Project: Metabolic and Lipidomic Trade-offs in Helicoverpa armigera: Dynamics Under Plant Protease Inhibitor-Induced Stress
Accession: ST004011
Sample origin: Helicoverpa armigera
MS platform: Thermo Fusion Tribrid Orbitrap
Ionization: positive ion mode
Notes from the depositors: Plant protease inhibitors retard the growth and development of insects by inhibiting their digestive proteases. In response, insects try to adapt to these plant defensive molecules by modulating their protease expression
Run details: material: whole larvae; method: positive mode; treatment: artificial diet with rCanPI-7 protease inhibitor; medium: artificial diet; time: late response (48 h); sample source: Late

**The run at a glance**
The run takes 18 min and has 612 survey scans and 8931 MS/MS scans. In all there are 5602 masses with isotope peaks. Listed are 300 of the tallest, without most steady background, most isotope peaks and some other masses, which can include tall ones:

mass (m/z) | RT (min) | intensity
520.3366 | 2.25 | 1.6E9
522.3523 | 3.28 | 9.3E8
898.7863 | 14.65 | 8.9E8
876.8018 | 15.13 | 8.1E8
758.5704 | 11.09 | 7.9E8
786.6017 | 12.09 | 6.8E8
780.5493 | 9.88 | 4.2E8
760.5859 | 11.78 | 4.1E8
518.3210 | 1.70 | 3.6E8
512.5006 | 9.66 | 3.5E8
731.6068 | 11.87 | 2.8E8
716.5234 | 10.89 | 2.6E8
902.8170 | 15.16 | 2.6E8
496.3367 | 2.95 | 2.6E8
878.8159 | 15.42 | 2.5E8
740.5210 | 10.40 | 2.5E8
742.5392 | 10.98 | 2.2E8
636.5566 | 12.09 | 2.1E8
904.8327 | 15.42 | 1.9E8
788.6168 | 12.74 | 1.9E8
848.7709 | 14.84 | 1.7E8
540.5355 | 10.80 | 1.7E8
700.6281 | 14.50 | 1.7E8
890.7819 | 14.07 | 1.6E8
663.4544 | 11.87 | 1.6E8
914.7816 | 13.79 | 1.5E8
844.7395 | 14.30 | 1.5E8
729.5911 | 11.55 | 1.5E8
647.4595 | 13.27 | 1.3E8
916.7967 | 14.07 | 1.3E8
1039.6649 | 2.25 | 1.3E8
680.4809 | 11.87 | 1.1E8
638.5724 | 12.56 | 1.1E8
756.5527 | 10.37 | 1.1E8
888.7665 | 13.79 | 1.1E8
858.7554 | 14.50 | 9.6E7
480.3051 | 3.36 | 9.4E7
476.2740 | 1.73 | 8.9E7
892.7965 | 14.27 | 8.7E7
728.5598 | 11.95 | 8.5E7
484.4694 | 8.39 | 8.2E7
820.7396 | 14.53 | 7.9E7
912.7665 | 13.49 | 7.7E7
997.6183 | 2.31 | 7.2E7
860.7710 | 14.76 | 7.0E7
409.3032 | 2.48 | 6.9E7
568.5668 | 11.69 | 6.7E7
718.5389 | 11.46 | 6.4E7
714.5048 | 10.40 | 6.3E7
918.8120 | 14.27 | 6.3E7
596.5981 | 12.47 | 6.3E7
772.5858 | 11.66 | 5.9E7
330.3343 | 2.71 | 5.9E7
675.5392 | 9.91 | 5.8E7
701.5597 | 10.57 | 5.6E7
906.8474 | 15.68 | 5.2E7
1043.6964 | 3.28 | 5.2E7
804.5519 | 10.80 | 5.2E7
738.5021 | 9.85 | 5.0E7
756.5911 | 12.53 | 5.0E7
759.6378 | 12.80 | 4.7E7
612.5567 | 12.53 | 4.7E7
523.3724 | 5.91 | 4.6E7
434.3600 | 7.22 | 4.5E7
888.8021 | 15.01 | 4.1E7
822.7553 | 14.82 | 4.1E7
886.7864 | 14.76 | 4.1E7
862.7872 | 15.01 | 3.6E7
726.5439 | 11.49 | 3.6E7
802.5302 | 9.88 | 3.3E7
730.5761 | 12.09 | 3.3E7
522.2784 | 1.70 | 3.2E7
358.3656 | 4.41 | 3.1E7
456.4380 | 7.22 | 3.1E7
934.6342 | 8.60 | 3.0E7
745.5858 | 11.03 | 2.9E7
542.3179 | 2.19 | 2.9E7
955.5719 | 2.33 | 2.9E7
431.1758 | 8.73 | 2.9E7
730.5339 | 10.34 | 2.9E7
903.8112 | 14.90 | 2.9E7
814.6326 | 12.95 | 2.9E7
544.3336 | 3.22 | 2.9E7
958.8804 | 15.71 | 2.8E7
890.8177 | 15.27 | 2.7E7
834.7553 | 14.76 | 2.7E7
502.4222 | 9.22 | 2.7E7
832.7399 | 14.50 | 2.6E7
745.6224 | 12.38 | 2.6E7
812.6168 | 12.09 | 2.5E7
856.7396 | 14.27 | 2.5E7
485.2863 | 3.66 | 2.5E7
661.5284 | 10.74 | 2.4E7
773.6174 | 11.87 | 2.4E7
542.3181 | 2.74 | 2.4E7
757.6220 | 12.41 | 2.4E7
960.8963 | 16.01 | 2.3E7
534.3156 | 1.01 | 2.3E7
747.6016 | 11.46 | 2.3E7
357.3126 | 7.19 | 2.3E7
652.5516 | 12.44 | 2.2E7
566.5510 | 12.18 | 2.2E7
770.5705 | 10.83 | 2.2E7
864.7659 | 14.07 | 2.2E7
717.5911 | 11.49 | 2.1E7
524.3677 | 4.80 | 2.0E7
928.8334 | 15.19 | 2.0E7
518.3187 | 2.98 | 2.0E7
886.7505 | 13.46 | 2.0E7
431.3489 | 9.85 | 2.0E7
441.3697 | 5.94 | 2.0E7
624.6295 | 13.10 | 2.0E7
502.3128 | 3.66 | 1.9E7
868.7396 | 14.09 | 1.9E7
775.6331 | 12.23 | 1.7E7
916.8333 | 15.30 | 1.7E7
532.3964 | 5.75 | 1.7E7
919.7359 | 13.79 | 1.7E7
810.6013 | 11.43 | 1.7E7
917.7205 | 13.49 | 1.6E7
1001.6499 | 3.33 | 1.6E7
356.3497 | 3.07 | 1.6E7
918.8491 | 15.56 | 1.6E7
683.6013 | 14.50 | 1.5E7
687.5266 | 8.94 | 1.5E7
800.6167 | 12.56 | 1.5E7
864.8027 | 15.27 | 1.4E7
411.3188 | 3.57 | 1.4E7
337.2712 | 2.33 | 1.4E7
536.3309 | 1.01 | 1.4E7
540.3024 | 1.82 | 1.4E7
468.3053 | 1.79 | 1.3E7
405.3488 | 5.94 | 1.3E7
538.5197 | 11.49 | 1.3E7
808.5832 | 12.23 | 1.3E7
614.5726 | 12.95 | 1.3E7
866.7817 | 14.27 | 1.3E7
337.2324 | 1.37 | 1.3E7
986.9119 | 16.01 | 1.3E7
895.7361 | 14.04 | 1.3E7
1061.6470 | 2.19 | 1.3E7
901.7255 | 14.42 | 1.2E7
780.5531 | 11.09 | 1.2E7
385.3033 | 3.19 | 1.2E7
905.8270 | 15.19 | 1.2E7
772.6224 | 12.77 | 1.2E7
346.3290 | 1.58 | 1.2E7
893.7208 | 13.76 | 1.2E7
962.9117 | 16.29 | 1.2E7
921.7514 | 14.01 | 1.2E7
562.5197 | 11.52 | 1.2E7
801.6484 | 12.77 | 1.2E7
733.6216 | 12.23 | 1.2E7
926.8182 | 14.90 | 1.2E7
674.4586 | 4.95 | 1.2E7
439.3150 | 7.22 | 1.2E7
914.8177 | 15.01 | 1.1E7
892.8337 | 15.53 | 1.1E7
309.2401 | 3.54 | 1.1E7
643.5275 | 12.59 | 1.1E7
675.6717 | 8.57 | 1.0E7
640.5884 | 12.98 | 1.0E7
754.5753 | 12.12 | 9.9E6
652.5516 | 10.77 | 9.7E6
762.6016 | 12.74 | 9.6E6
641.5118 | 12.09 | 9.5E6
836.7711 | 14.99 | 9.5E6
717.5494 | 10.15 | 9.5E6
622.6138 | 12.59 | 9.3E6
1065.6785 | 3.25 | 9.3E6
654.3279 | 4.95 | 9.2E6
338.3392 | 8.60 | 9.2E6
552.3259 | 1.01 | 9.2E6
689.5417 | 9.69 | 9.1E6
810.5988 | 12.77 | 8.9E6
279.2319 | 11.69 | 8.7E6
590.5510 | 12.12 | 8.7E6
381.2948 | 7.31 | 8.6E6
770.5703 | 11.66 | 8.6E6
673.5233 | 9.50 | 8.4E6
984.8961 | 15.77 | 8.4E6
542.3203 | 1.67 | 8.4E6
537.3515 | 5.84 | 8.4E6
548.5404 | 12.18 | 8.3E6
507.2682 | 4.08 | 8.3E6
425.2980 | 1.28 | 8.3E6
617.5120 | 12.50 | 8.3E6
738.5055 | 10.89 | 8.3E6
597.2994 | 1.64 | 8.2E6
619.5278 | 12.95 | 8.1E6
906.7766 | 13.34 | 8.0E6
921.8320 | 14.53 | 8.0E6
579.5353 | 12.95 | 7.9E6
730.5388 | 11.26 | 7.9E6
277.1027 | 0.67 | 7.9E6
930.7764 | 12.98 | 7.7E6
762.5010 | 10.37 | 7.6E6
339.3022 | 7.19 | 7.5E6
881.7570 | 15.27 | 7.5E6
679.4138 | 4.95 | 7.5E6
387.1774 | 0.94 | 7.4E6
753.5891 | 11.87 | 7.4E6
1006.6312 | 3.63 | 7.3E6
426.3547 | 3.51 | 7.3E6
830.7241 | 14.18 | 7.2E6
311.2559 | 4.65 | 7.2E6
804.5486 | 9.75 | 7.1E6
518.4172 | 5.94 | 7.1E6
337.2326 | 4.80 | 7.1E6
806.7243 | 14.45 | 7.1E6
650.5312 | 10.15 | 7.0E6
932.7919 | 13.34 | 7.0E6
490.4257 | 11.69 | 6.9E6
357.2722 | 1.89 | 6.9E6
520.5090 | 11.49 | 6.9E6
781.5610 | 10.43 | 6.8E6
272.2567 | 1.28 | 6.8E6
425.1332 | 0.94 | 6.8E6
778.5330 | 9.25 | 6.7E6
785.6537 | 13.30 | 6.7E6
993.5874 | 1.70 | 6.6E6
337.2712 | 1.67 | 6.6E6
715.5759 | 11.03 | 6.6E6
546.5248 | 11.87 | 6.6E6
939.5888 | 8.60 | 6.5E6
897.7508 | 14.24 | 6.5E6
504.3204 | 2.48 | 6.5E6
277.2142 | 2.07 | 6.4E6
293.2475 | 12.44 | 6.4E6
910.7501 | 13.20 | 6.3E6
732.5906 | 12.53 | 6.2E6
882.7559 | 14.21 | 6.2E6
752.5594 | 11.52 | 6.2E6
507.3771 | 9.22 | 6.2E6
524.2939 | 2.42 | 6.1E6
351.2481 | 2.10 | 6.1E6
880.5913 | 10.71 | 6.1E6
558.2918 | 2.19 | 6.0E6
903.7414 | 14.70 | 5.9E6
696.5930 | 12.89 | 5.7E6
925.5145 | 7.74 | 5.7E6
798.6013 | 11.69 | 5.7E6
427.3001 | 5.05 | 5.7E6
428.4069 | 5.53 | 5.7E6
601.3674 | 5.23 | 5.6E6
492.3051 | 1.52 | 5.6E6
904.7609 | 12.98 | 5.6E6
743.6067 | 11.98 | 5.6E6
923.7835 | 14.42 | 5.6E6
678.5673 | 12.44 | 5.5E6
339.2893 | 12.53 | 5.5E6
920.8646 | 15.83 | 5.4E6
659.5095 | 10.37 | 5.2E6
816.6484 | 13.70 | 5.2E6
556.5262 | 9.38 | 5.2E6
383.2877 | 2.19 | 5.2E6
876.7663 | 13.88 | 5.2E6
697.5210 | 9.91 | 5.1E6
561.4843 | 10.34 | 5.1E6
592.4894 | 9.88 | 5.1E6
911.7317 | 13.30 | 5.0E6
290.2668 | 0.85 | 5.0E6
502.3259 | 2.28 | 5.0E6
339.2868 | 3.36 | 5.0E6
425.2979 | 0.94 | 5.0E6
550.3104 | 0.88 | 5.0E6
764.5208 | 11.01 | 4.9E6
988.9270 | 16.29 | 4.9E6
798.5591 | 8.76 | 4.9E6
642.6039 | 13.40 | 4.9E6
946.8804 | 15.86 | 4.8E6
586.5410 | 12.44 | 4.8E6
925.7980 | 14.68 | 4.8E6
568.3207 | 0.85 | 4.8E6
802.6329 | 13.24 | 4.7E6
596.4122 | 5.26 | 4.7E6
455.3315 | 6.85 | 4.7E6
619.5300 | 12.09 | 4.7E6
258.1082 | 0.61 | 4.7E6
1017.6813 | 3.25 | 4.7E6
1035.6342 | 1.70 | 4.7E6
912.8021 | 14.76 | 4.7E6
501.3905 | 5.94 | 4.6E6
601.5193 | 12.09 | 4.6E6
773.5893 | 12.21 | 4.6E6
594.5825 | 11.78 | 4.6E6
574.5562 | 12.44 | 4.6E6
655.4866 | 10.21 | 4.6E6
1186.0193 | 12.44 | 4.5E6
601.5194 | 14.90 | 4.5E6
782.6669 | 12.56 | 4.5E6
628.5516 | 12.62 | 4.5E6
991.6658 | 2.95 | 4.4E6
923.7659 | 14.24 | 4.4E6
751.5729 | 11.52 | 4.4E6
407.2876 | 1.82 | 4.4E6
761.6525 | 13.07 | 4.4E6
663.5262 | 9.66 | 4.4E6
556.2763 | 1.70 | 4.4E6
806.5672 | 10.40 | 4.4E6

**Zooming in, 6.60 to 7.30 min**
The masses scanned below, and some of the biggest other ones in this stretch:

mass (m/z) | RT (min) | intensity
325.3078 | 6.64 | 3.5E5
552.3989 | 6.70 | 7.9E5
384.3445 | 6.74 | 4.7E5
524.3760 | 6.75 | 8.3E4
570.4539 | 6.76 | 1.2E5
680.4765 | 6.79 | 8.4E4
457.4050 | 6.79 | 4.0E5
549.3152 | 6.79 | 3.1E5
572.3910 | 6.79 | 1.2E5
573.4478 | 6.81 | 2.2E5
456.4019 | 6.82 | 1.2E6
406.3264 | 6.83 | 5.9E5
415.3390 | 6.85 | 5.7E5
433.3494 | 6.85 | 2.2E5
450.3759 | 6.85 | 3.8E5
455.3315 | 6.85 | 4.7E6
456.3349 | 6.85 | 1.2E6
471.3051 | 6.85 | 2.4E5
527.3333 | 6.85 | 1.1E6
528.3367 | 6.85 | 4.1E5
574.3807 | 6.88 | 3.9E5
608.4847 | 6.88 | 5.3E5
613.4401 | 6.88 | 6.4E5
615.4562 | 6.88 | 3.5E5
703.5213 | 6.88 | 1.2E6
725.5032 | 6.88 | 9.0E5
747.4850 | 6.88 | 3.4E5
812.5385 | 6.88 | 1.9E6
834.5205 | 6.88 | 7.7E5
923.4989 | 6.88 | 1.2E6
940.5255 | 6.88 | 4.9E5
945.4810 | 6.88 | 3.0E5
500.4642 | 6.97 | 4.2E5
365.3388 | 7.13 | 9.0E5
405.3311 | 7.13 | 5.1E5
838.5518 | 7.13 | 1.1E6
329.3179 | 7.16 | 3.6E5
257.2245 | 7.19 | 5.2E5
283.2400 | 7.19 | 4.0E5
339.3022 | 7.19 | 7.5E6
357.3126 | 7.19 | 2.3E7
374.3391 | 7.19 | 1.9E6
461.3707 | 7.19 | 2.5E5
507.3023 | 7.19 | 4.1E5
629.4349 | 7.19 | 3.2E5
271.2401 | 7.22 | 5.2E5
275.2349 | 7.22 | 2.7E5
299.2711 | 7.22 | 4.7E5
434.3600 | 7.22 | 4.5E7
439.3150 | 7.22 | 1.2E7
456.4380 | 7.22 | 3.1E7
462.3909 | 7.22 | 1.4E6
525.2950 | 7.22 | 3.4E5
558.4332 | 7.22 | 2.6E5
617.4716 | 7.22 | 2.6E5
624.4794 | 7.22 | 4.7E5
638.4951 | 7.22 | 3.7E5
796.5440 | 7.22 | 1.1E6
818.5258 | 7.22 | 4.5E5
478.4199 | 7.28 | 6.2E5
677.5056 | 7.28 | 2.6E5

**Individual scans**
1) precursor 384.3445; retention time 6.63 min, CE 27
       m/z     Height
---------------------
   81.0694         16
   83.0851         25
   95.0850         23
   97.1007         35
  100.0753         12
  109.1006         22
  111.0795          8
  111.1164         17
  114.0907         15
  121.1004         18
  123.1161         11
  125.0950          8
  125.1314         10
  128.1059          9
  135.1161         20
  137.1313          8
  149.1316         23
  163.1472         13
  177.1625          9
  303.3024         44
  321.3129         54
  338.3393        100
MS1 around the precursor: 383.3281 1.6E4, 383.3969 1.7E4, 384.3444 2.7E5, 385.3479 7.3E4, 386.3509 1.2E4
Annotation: C23H46NO3+; most likely C23H45NO3 as [M+H]+. No structure assigned. Confidence 0.93.
Ranked candidates for C23H45NO3 [M+H]+: 0.13 23-amino-23-oxotricosanoic acid, NC(=O)CCCCCCCCCCCCCCCCCCCCCC(=O)O; 0.87 not listed
Peaks: 81.0694 C6H9+; 83.0851 C6H11+; 95.0850 C7H11+; 97.1007 C7H13+; 100.0753 C5H10NO+; 109.1006 C8H13+; 111.0795 C7H11O+; 111.1164 C8H15+; 114.0907 C6H12NO+; 121.1004 C9H13+; 123.1161 C9H15+; 125.0950 C8H13O+; 125.1314 C9H17+; 128.1059 C7H14NO+; 135.1161 C10H15+; 137.1313 C10H17+; 149.1316 C11H17+; 163.1472 C12H19+; 177.1625 C13H21+; 303.3024 C22H39+; 321.3129 C22H41O+; 338.3393 C22H44NO+

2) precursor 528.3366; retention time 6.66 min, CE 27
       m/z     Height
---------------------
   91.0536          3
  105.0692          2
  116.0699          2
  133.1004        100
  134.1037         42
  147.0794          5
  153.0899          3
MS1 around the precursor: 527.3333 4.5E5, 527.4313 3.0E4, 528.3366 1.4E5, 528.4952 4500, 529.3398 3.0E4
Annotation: C32H47O6+; most likely C32H46O6 as [M+H]+. No structure assigned. The selected precursor is its M+1 isotope peak. Confidence 0.72.

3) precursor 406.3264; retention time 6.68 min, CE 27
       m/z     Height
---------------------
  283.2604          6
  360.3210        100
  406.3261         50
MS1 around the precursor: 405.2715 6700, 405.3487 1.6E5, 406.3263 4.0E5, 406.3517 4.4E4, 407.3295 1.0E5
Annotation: Ion formula C23H45NNaO3+; adduct and structure open. This scan alone may not settle the call. Confidence 0.90.
Ranked candidates for C23H45NO3 [M+Na]+: 0.21 Serinolamide A, CCCCCCCCCCCCCC=CCCC(=O)N(C)C(CO)COC; 0.79 not listed
Peaks: 283.2604 C18H35O2+; 360.3210 C22H43NNaO+; 406.3261 C23H45NNaO3+ precursor

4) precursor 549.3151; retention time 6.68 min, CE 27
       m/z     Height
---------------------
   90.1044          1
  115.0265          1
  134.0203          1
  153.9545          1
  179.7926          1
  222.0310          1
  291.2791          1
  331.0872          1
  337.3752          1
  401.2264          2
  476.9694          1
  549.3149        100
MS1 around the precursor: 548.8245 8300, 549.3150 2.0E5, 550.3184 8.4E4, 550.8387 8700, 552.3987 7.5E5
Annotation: Best ion formula, uncertain: C32H46NaO6+. This ion alone may not settle the call.

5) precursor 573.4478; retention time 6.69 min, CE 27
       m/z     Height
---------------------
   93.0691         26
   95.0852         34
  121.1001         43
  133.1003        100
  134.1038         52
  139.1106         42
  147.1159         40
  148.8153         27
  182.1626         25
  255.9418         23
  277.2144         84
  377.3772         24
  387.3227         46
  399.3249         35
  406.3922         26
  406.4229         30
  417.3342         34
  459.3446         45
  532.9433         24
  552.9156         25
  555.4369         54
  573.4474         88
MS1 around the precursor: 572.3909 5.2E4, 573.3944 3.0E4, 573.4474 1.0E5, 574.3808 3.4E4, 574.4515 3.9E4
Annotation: Best ion formula, uncertain: C36H61O5+. This scan alone may not settle the call. Confidence 0.74.
Peaks: 93.0691 C7H9+; 95.0852 C7H11+; 121.1001 C9H13+; 133.1003 C10H13+; 139.1106 C9H15O+; 147.1159 C11H15+; 277.2144 C18H29O2+; 377.3772 C26H49O+; 387.3227 C26H43O2+; 399.3249 C27H43O2+; 417.3342 C27H45O3+; 459.3446 C29H47O4+; 555.4369 C36H59O4+; 573.4474 C36H61O5+ precursor

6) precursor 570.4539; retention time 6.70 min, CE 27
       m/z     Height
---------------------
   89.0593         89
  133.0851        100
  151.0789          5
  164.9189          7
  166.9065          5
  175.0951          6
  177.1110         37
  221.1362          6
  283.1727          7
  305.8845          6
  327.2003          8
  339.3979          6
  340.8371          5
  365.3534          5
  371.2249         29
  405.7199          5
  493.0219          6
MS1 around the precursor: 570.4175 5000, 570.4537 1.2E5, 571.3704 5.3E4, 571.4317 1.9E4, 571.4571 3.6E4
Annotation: C29H64NO9+; most likely C29H60O9 as [M+NH4]+. No structure assigned. Confidence 0.94. Class: Organooxygen compounds.
Ranked candidates for C29H60O9 [M+NH4]+: 0.26 CCCCCCCCCCCC(C)OCCOCCOCCOCCOCCOCCOCCOCCO; 0.14 CCCCCCCCCCCCCOCCOCCOCCOCCOCCOCCOCCOCCO; 0.04 CCCCCCCCCCC(CC)OCCOCCOCCOCCOCCOCCOCCOCCO (in silico); 0.03 CCCCCCC(CCCCCC)OCCOCCOCCOCCOCCOCCOCCOCCO (in silico); 0.53 not listed
Peaks: 89.0593 C4H9O2+; 133.0851 C6H13O3+; 175.0951 C8H15O4+; 177.1110 C8H17O4+; 221.1362 C10H21O5+; 283.1727 C12H27O7+; 327.2003 C14H31O8+; 339.3979 C24H51+; 371.2249 C16H35O9+

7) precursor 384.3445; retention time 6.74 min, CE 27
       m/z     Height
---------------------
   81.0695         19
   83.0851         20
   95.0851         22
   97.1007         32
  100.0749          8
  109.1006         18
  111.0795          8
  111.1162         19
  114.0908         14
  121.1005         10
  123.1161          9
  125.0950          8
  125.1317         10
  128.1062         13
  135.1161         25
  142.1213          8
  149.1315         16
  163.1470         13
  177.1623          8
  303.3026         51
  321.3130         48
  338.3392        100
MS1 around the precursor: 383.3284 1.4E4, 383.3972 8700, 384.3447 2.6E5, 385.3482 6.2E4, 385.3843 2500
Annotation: C23H46NO3+; most likely C23H45NO3 as [M+H]+. No structure assigned. Confidence 0.93.
Ranked candidates for C23H45NO3 [M+H]+: 0.13 23-amino-23-oxotricosanoic acid, NC(=O)CCCCCCCCCCCCCCCCCCCCCC(=O)O; 0.87 not listed
Peaks: 81.0695 C6H9+; 83.0851 C6H11+; 95.0851 C7H11+; 97.1007 C7H13+; 100.0749 C5H10NO+; 109.1006 C8H13+; 111.0795 C7H11O+; 111.1162 C8H15+; 114.0908 C6H12NO+; 121.1005 C9H13+; 123.1161 C9H15+; 125.0950 C8H13O+; 125.1317 C9H17+; 128.1062 C7H14NO+; 135.1161 C10H15+; 142.1213 C8H16NO+; 149.1315 C11H17+; 163.1470 C12H19+; 177.1623 C13H21+; 303.3026 C22H39+; 321.3130 C22H41O+; 338.3392 C22H44NO+

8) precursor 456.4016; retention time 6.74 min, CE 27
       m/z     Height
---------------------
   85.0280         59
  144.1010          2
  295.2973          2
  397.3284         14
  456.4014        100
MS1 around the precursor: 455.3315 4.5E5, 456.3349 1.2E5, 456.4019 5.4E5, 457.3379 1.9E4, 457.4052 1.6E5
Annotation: Ion formula C27H54NO4+; adduct and structure open. Confidence 1.00. Class: Fatty Acyls.
Peaks: 85.0280 C4H5O2+; 397.3284 C24H45O4+; 456.4014 C27H54NO4+ precursor

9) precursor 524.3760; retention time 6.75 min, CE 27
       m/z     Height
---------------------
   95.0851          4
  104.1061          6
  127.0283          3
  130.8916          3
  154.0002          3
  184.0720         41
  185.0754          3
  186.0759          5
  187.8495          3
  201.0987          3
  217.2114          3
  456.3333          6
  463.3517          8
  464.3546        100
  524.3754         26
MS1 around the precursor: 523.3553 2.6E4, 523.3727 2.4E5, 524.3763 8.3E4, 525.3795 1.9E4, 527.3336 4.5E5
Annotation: Mass differences fit C2H4O2 to 464.3546. Fragments with one fitting formula: 104.1061 C5H14NO+. No formula scored well. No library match.

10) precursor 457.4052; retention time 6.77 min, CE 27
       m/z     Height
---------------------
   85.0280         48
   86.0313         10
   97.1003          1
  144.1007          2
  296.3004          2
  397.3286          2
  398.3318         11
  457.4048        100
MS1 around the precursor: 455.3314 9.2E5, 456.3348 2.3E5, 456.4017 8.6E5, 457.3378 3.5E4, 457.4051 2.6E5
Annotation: Ion formula C27H54NO4+; adduct and structure open. Confidence 0.93. Class: Fatty Acyls. The selected precursor is its M+1 isotope peak.

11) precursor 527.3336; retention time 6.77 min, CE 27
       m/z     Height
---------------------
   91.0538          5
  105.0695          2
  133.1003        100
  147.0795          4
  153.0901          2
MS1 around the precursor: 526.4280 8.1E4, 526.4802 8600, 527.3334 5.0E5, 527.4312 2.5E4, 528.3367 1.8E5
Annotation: C32H47O6+; most likely C32H46O6 as [M+H]+. No structure assigned. Confidence 0.78.
Peaks: 91.0538 C7H7+; 133.1003 C10H13+; 147.0795 C10H11O+

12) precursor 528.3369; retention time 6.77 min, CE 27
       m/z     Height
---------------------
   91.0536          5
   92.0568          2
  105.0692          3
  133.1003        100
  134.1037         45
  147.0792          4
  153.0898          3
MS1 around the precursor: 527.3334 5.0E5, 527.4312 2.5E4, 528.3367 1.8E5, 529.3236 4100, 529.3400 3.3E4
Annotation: Best ion formula, uncertain: C32H47O6+. The selected precursor is its M+1 isotope peak. Confidence 0.79.

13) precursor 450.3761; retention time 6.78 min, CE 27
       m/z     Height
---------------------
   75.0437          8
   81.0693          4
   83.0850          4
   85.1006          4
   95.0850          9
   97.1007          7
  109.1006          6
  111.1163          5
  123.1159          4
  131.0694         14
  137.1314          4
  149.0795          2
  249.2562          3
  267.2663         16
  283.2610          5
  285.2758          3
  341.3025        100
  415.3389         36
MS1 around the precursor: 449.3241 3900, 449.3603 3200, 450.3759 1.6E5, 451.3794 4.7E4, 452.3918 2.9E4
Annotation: C24H52NO6+; most likely C24H48O6 as [M+NH4]+. No structure assigned. Confidence 1.00. Class: Glycerolipids.
Ranked candidates for C24H48O6 [M+NH4]+: 0.49 3-(2,3-Dihydroxypropoxy)-2-hydroxypropyl stearate, CCCCCCCCCCCCCCCCCC(=O)OCC(O)COCC(O)CO; 0.09 CCCCCCCCCCCCCCCCCC(=O)OC(CO)COCC(O)CO; 0.07 CC(C)CCCCCCCCCCCCCCC(=O)OCC(O)COCC(O)CO; 0.04 [2-(2,3-dihydroxypropoxy)-3-hydroxypropyl] octadecanoate, CCCCCCCCCCCCCCCCCC(=O)OCC(CO)OCC(O)CO; 0.31 not listed
Peaks: 75.0437 C3H7O2+; 83.0850 C6H11+; 95.0850 C7H11+; 97.1007 C7H13+; 109.1006 C8H13+; 111.1163 C8H15+; 123.1159 C9H15+; 131.0694 C6H11O3+; 137.1314 C10H17+; 341.3025 C21H41O3+; 415.3389 C24H47O5+

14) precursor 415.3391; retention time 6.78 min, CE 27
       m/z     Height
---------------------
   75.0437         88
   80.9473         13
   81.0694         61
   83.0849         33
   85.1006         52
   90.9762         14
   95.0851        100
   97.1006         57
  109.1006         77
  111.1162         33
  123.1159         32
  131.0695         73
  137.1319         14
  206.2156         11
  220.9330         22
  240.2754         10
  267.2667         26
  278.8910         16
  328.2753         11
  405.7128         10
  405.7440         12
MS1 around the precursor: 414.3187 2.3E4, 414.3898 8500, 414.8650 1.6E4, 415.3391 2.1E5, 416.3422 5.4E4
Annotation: Comes out with scan 13, and together they fit one molecule, C24H48O6, as [M+NH4]+ there and [M+H-H2O]+ here. That would make the ion C24H47O5+.
Peaks: 75.0437 C3H7O2+; 81.0694 C6H9+; 83.0849 C6H11+; 85.1006 C6H13+; 95.0851 C7H11+; 97.1006 C7H13+; 109.1006 C8H13+; 111.1162 C8H15+; 123.1159 C9H15+; 131.0695 C6H11O3+; 137.1319 C10H17+; 267.2667 C18H35O+

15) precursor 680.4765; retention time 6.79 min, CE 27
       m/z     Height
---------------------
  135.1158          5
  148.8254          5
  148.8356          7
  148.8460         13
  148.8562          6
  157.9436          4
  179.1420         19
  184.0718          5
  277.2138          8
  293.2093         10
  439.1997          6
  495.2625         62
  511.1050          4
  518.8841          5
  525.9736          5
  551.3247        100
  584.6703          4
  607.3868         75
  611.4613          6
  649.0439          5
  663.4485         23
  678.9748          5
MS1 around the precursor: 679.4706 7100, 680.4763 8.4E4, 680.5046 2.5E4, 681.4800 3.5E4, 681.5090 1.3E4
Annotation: [M+NH4]+ of C42H63O4P; probably Tris(2,4-di-tert-butylphenyl)phosphate, CC(C)(C)c1ccc(OP(=O)(Oc2ccc(C(C)(C)C)cc2C(C)(C)C)Oc2ccc(C(C)(C)C)cc2C(C)(C)C)c(C(C)(C)C)c1 or a near isomer. Confidence 0.70. Class: Organic phosphoric acids and derivatives.
Ranked candidates for C42H63O4P [M+NH4]+: 0.33 Tris(2,4-di-tert-butylphenyl)phosphate, CC(C)(C)c1ccc(OP(=O)(Oc2ccc(C(C)(C)C)cc2C(C)(C)C)Oc2ccc(C(C)(C)C)cc2C(C)(C)C)c(C(C)(C)C)c1; 0.04 tris(3,5-ditert-butylphenyl) phosphate, CC(C)(C)c1cc(OP(=O)(Oc2cc(C(C)(C)C)cc(C(C)(C)C)c2)Oc2cc(C(C)(C)C)cc(C(C)(C)C)c2)cc(C(C)(C)C)c1; 0.63 not listed
Peaks: 135.1158 C10H15+; 179.1420 C12H19O+; 184.0718 C5H15NO4P+; 439.1997 C26H32O4P+; 495.2625 C30H40O4P+; 551.3247 C34H48O4P+; 607.3868 C38H56O4P+; 611.4613 C39H64O3P+; 663.4485 C42H64O4P+

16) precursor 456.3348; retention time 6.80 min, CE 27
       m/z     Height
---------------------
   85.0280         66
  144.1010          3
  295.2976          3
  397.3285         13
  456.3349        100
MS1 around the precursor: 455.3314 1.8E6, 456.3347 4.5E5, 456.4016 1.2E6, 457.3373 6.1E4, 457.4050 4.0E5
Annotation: Fragments with one fitting formula: 85.0280 C4H5O2+. Formula candidates: C25H46NO6+, score 0.26. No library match. The spectrum may be mixed.

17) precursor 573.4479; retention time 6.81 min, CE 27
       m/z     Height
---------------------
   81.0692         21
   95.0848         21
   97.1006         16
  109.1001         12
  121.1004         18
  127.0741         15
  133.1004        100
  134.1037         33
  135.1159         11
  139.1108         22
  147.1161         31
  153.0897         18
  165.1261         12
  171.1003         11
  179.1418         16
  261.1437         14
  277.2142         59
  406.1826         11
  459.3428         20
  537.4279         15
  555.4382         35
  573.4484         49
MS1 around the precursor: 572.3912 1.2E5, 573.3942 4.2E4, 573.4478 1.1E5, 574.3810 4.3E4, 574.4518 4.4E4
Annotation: Best ion formula, uncertain: C36H61O5+. This scan alone may not settle the call. Confidence 0.74.
Peaks: 81.0692 C6H9+; 95.0848 C7H11+; 97.1006 C7H13+; 109.1001 C8H13+; 121.1004 C9H13+; 127.0741 C7H11O2+; 133.1004 C10H13+; 135.1159 C10H15+; 139.1108 C9H15O+; 147.1161 C11H15+; 153.0897 C9H13O2+; 165.1261 C11H17O+; 171.1003 C9H15O3+; 179.1418 C12H19O+; 277.2142 C18H29O2+; 459.3428 C29H47O4+; 537.4279 C36H57O3+; 555.4382 C36H59O4+; 573.4484 C36H61O5+ precursor

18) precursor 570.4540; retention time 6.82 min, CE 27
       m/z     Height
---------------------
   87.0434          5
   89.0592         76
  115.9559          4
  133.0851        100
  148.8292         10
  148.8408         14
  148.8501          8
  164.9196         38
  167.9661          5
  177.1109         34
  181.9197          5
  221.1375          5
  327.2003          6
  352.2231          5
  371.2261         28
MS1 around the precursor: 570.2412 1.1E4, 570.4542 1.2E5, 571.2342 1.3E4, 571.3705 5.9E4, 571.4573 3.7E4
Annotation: C29H64NO9+; most likely C29H60O9 as [M+NH4]+. No structure assigned. Confidence 0.92. Class: Organooxygen compounds.
Ranked candidates for C29H60O9 [M+NH4]+: 0.26 CCCCCCCCCCCC(C)OCCOCCOCCOCCOCCOCCOCCOCCO; 0.14 CCCCCCCCCCCCCOCCOCCOCCOCCOCCOCCOCCOCCO; 0.04 CCCCCCCCCCC(CC)OCCOCCOCCOCCOCCOCCOCCOCCO (in silico); 0.03 CCCCCCC(CCCCCC)OCCOCCOCCOCCOCCOCCOCCOCCO (in silico); 0.53 not listed
Peaks: 87.0434 C4H7O2+; 89.0592 C4H9O2+; 133.0851 C6H13O3+; 177.1109 C8H17O4+; 221.1375 C10H21O5+; 327.2003 C14H31O8+; 371.2261 C16H35O9+

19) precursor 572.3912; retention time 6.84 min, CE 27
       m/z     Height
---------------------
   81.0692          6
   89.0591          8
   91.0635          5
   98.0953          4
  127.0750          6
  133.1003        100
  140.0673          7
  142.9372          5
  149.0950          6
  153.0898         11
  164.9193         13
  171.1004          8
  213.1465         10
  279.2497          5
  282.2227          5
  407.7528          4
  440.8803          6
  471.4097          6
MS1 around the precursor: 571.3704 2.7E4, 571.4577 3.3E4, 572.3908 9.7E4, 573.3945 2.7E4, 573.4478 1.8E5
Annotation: C34H54NO6+; most likely C34H50O6 as [M+NH4]+. No structure assigned. Confidence 0.84.
Peaks: 81.0692 C6H9+; 127.0750 C7H11O2+; 133.1003 C10H13+; 149.0950 C10H13O+; 153.0898 C9H13O2+; 171.1004 C9H15O3+; 213.1465 C12H21O3+; 282.2227 C20H28N+

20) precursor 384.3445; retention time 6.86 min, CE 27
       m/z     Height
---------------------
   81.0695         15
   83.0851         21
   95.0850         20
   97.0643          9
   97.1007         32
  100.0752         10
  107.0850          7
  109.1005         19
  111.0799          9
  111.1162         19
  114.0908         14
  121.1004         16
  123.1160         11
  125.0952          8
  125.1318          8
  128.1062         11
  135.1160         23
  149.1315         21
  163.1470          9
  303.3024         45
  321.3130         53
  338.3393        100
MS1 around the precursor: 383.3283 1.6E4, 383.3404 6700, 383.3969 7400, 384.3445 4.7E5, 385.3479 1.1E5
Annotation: C23H46NO3+; most likely C23H45NO3 as [M+H]+. No structure assigned. Confidence 0.93.
Ranked candidates for C23H45NO3 [M+H]+: 0.13 23-amino-23-oxotricosanoic acid, NC(=O)CCCCCCCCCCCCCCCCCCCCCC(=O)O; 0.87 not listed
Peaks: 81.0695 C6H9+; 83.0851 C6H11+; 95.0850 C7H11+; 97.0643 C6H9O+; 97.1007 C7H13+; 100.0752 C5H10NO+; 107.0850 C8H11+; 109.1005 C8H13+; 111.0799 C7H11O+; 111.1162 C8H15+; 114.0908 C6H12NO+; 121.1004 C9H13+; 123.1160 C9H15+; 125.0952 C8H13O+; 125.1318 C9H17+; 128.1062 C7H14NO+; 135.1160 C10H15+; 149.1315 C11H17+; 163.1470 C12H19+; 303.3024 C22H39+; 321.3130 C22H41O+; 338.3393 C22H44NO+

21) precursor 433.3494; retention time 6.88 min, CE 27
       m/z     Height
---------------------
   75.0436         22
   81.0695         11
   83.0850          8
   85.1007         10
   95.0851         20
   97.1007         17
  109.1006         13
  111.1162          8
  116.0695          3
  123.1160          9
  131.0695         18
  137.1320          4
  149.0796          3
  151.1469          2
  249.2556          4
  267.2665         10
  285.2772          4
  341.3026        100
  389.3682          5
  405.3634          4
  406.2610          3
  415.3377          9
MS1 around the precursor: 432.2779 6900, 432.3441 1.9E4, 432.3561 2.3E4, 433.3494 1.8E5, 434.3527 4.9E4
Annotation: Elutes with scan 13, and the two masses fit one molecule, C24H48O6, as [M+NH4]+ there and [M+H]+ here. [M+H]+ of C24H48O6; a weak lead is 3-(2,3-Dihydroxypropoxy)-2-hydroxypropyl stearate, CCCCCCCCCCCCCCCCCC(=O)OCC(O)COCC(O)CO or something close to it. Confidence 0.53. Class: Glycerolipids.
Peaks: 75.0436 C3H7O2+; 81.0695 C6H9+; 83.0850 C6H11+; 85.1007 C6H13+; 95.0851 C7H11+; 97.1007 C7H13+; 109.1006 C8H13+; 111.1162 C8H15+; 123.1160 C9H15+; 131.0695 C6H11O3+; 267.2665 C18H35O+; 285.2772 C18H37O2+; 341.3026 C21H41O3+; 415.3377 C24H47O5+

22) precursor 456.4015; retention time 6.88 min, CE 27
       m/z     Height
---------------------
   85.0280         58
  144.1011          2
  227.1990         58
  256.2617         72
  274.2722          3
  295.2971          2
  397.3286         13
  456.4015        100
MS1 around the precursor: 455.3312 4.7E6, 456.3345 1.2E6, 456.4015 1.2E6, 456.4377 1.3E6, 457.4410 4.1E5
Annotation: Ion formula C27H54NO4+; adduct and structure open. Confidence 0.99. Class: Fatty Acyls.
Peaks: 85.0280 C4H5O2+; 227.1990 C14H27O2+; 256.2617 C16H34NO+; 397.3286 C24H45O4+; 456.4015 C27H54NO4+ precursor

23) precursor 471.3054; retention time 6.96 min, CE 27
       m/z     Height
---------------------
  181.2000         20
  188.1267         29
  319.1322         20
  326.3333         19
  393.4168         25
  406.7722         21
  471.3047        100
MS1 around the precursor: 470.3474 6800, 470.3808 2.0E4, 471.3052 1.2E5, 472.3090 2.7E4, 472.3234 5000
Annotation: Elutes with scan 21, and the two masses fit one molecule, C24H48O6, as [M+H]+ there and [M+K]+ here. That would make the ion C24H48KO6+.

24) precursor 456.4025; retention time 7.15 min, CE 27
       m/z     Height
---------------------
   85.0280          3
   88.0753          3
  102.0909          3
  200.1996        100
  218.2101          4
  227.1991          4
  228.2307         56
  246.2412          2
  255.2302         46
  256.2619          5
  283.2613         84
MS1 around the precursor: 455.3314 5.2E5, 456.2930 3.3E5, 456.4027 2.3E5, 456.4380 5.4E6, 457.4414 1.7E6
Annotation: Formula candidates: C27H54NO4+, score 0.73. If right, neutral C27H53NO4, [M+H]+. Assuming C27H54NO4+: fragments: 283.2613 C18H35O2+, 256.2619 C16H34NO+, 255.2302 C16H31O2+, 228.2307 C14H30NO+, 218.2101 C12H28NO2+, 200.1996 C12H26NO+. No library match. The spectrum may be mixed.

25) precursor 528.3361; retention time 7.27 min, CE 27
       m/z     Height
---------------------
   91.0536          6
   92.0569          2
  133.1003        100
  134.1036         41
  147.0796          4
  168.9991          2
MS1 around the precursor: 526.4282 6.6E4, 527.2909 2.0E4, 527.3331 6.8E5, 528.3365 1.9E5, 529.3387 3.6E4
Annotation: Best ion formula, uncertain: C32H47O6+. The selected precursor is its M+1 isotope peak. Confidence 0.79.

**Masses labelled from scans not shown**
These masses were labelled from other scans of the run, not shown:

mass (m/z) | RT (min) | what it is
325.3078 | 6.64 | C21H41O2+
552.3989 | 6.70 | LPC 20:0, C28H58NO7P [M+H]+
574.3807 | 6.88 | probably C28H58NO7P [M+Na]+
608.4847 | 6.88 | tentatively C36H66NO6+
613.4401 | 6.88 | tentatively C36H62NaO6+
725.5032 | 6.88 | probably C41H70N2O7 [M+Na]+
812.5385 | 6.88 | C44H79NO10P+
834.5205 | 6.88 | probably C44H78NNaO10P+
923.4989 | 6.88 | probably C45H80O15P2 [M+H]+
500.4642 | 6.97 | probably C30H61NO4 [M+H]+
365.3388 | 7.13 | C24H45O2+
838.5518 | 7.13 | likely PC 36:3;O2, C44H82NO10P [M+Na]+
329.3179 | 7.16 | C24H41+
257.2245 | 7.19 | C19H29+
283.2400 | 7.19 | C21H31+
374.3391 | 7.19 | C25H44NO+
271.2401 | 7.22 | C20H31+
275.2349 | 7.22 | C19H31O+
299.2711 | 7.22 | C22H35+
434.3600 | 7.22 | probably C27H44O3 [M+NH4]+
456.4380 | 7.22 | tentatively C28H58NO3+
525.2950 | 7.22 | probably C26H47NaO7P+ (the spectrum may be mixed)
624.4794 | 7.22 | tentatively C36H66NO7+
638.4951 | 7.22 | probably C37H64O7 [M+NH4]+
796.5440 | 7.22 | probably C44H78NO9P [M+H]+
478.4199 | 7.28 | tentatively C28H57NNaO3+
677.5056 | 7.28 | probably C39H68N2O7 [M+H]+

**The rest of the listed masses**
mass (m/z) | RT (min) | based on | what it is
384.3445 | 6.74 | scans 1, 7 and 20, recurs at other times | probably C23H45NO3 [M+H]+ (perhaps background, or a peak's tail)
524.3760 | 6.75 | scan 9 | not assigned
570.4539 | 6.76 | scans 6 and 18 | probably C29H60O9 [M+NH4]+
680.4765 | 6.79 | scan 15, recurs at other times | likely Tris(2,4-di-tert-butylphenyl)phosphate or an isomer, C42H63O4P [M+NH4]+, usually a lab contaminant (perhaps background, or a peak's tail)
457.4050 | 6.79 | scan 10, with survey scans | probably an isotope peak of 456.4019
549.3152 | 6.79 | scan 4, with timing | probably [M+Na]+ of the molecule that gives 527.3333 (C32H46O6)
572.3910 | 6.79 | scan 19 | probably C34H50O6 [M+NH4]+
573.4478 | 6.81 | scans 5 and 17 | tentatively C36H61O5+
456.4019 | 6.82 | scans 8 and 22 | C27H54NO4+
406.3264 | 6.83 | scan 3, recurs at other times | probably C23H45NNaO3+ (perhaps background, or a peak's tail)
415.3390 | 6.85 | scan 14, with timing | probably [M+H-H2O]+ of the molecule that gives 433.3494 (C24H48O6), usually a lab contaminant
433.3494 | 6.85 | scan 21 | tentatively 3-(2,3-Dihydroxypropoxy)-2-hydroxypropyl stearate or an isomer, C24H48O6 [M+H]+, usually a lab contaminant
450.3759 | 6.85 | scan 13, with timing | probably [M+NH4]+ of the molecule that gives 433.3494 (C24H48O6), usually a lab contaminant
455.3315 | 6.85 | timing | probably [M+Na]+ of the molecule that gives 433.3494 (C24H48O6), usually a lab contaminant
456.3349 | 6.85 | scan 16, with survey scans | probably an isotope peak of 455.3315
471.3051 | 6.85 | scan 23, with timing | probably [M+K]+ of the molecule that gives 433.3494 (C24H48O6), usually a lab contaminant
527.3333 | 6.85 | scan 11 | probably C32H46O6 [M+H]+
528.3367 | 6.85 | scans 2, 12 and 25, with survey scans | probably an isotope peak of 527.3333
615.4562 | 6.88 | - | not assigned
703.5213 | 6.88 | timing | probably [M+H]+ of the molecule that gives 725.5032 (C41H70N2O7)
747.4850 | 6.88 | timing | probably [M+2Na-H]+ of the molecule that gives 725.5032 (C41H70N2O7)
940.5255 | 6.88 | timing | probably [M+NH4]+ of the molecule that gives 923.4989 (C45H80O15P2)
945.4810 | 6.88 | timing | probably [M+Na]+ of the molecule that gives 923.4989 (C45H80O15P2)
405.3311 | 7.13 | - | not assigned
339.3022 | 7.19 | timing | probably [M+H-H2O]+ of the molecule that gives 374.3391 (C25H40O)
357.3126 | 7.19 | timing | probably [M+H]+ of the molecule that gives 374.3391 (C25H40O)
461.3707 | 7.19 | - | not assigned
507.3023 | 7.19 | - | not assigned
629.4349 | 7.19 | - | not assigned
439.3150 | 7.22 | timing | probably [M+Na]+ of the molecule that gives 434.3600 (C27H44O3)
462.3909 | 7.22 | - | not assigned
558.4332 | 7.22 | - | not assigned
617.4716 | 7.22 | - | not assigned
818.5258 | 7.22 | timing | probably [M+Na]+ of the molecule that gives 796.5440 (C44H78NO9P)

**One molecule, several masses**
- At 6.85 min, 5 masses probably come from one molecule, tentatively 3-(2,3-Dihydroxypropoxy)-2-hydroxypropyl stearate or an isomer (C24H48O6), usually a lab contaminant: 433.3494 [M+H]+, 455.3315 [M+Na]+, 450.3759 [M+NH4]+, 471.3051 [M+K]+ and 415.3390 [M+H-H2O]+.
- At 6.85 min, 2 masses probably come from one molecule, C32H46O6: 527.3333 [M+H]+ and 549.3152 [M+Na]+.
- At 6.88 min, 3 masses probably come from one molecule, C45H80O15P2: 923.4989 [M+H]+, 945.4810 [M+Na]+ and 940.5255 [M+NH4]+.
- At 6.88 min, 3 masses probably come from one molecule, C41H70N2O7: 725.5032 [M+Na]+, 703.5213 [M+H]+ and 747.4850 [M+2Na-H]+.
- At 7.19 min, 3 masses probably come from one molecule, C25H40O: 374.3391 [M+NH4]+, 357.3126 [M+H]+ and 339.3022 [M+H-H2O]+.
- At 7.22 min, 2 masses probably come from one molecule, C27H44O3: 434.3600 [M+NH4]+ and 439.3150 [M+Na]+.
- At 7.22 min, 2 masses probably come from one molecule, C44H78NO9P: 796.5440 [M+H]+ and 818.5258 [M+Na]+.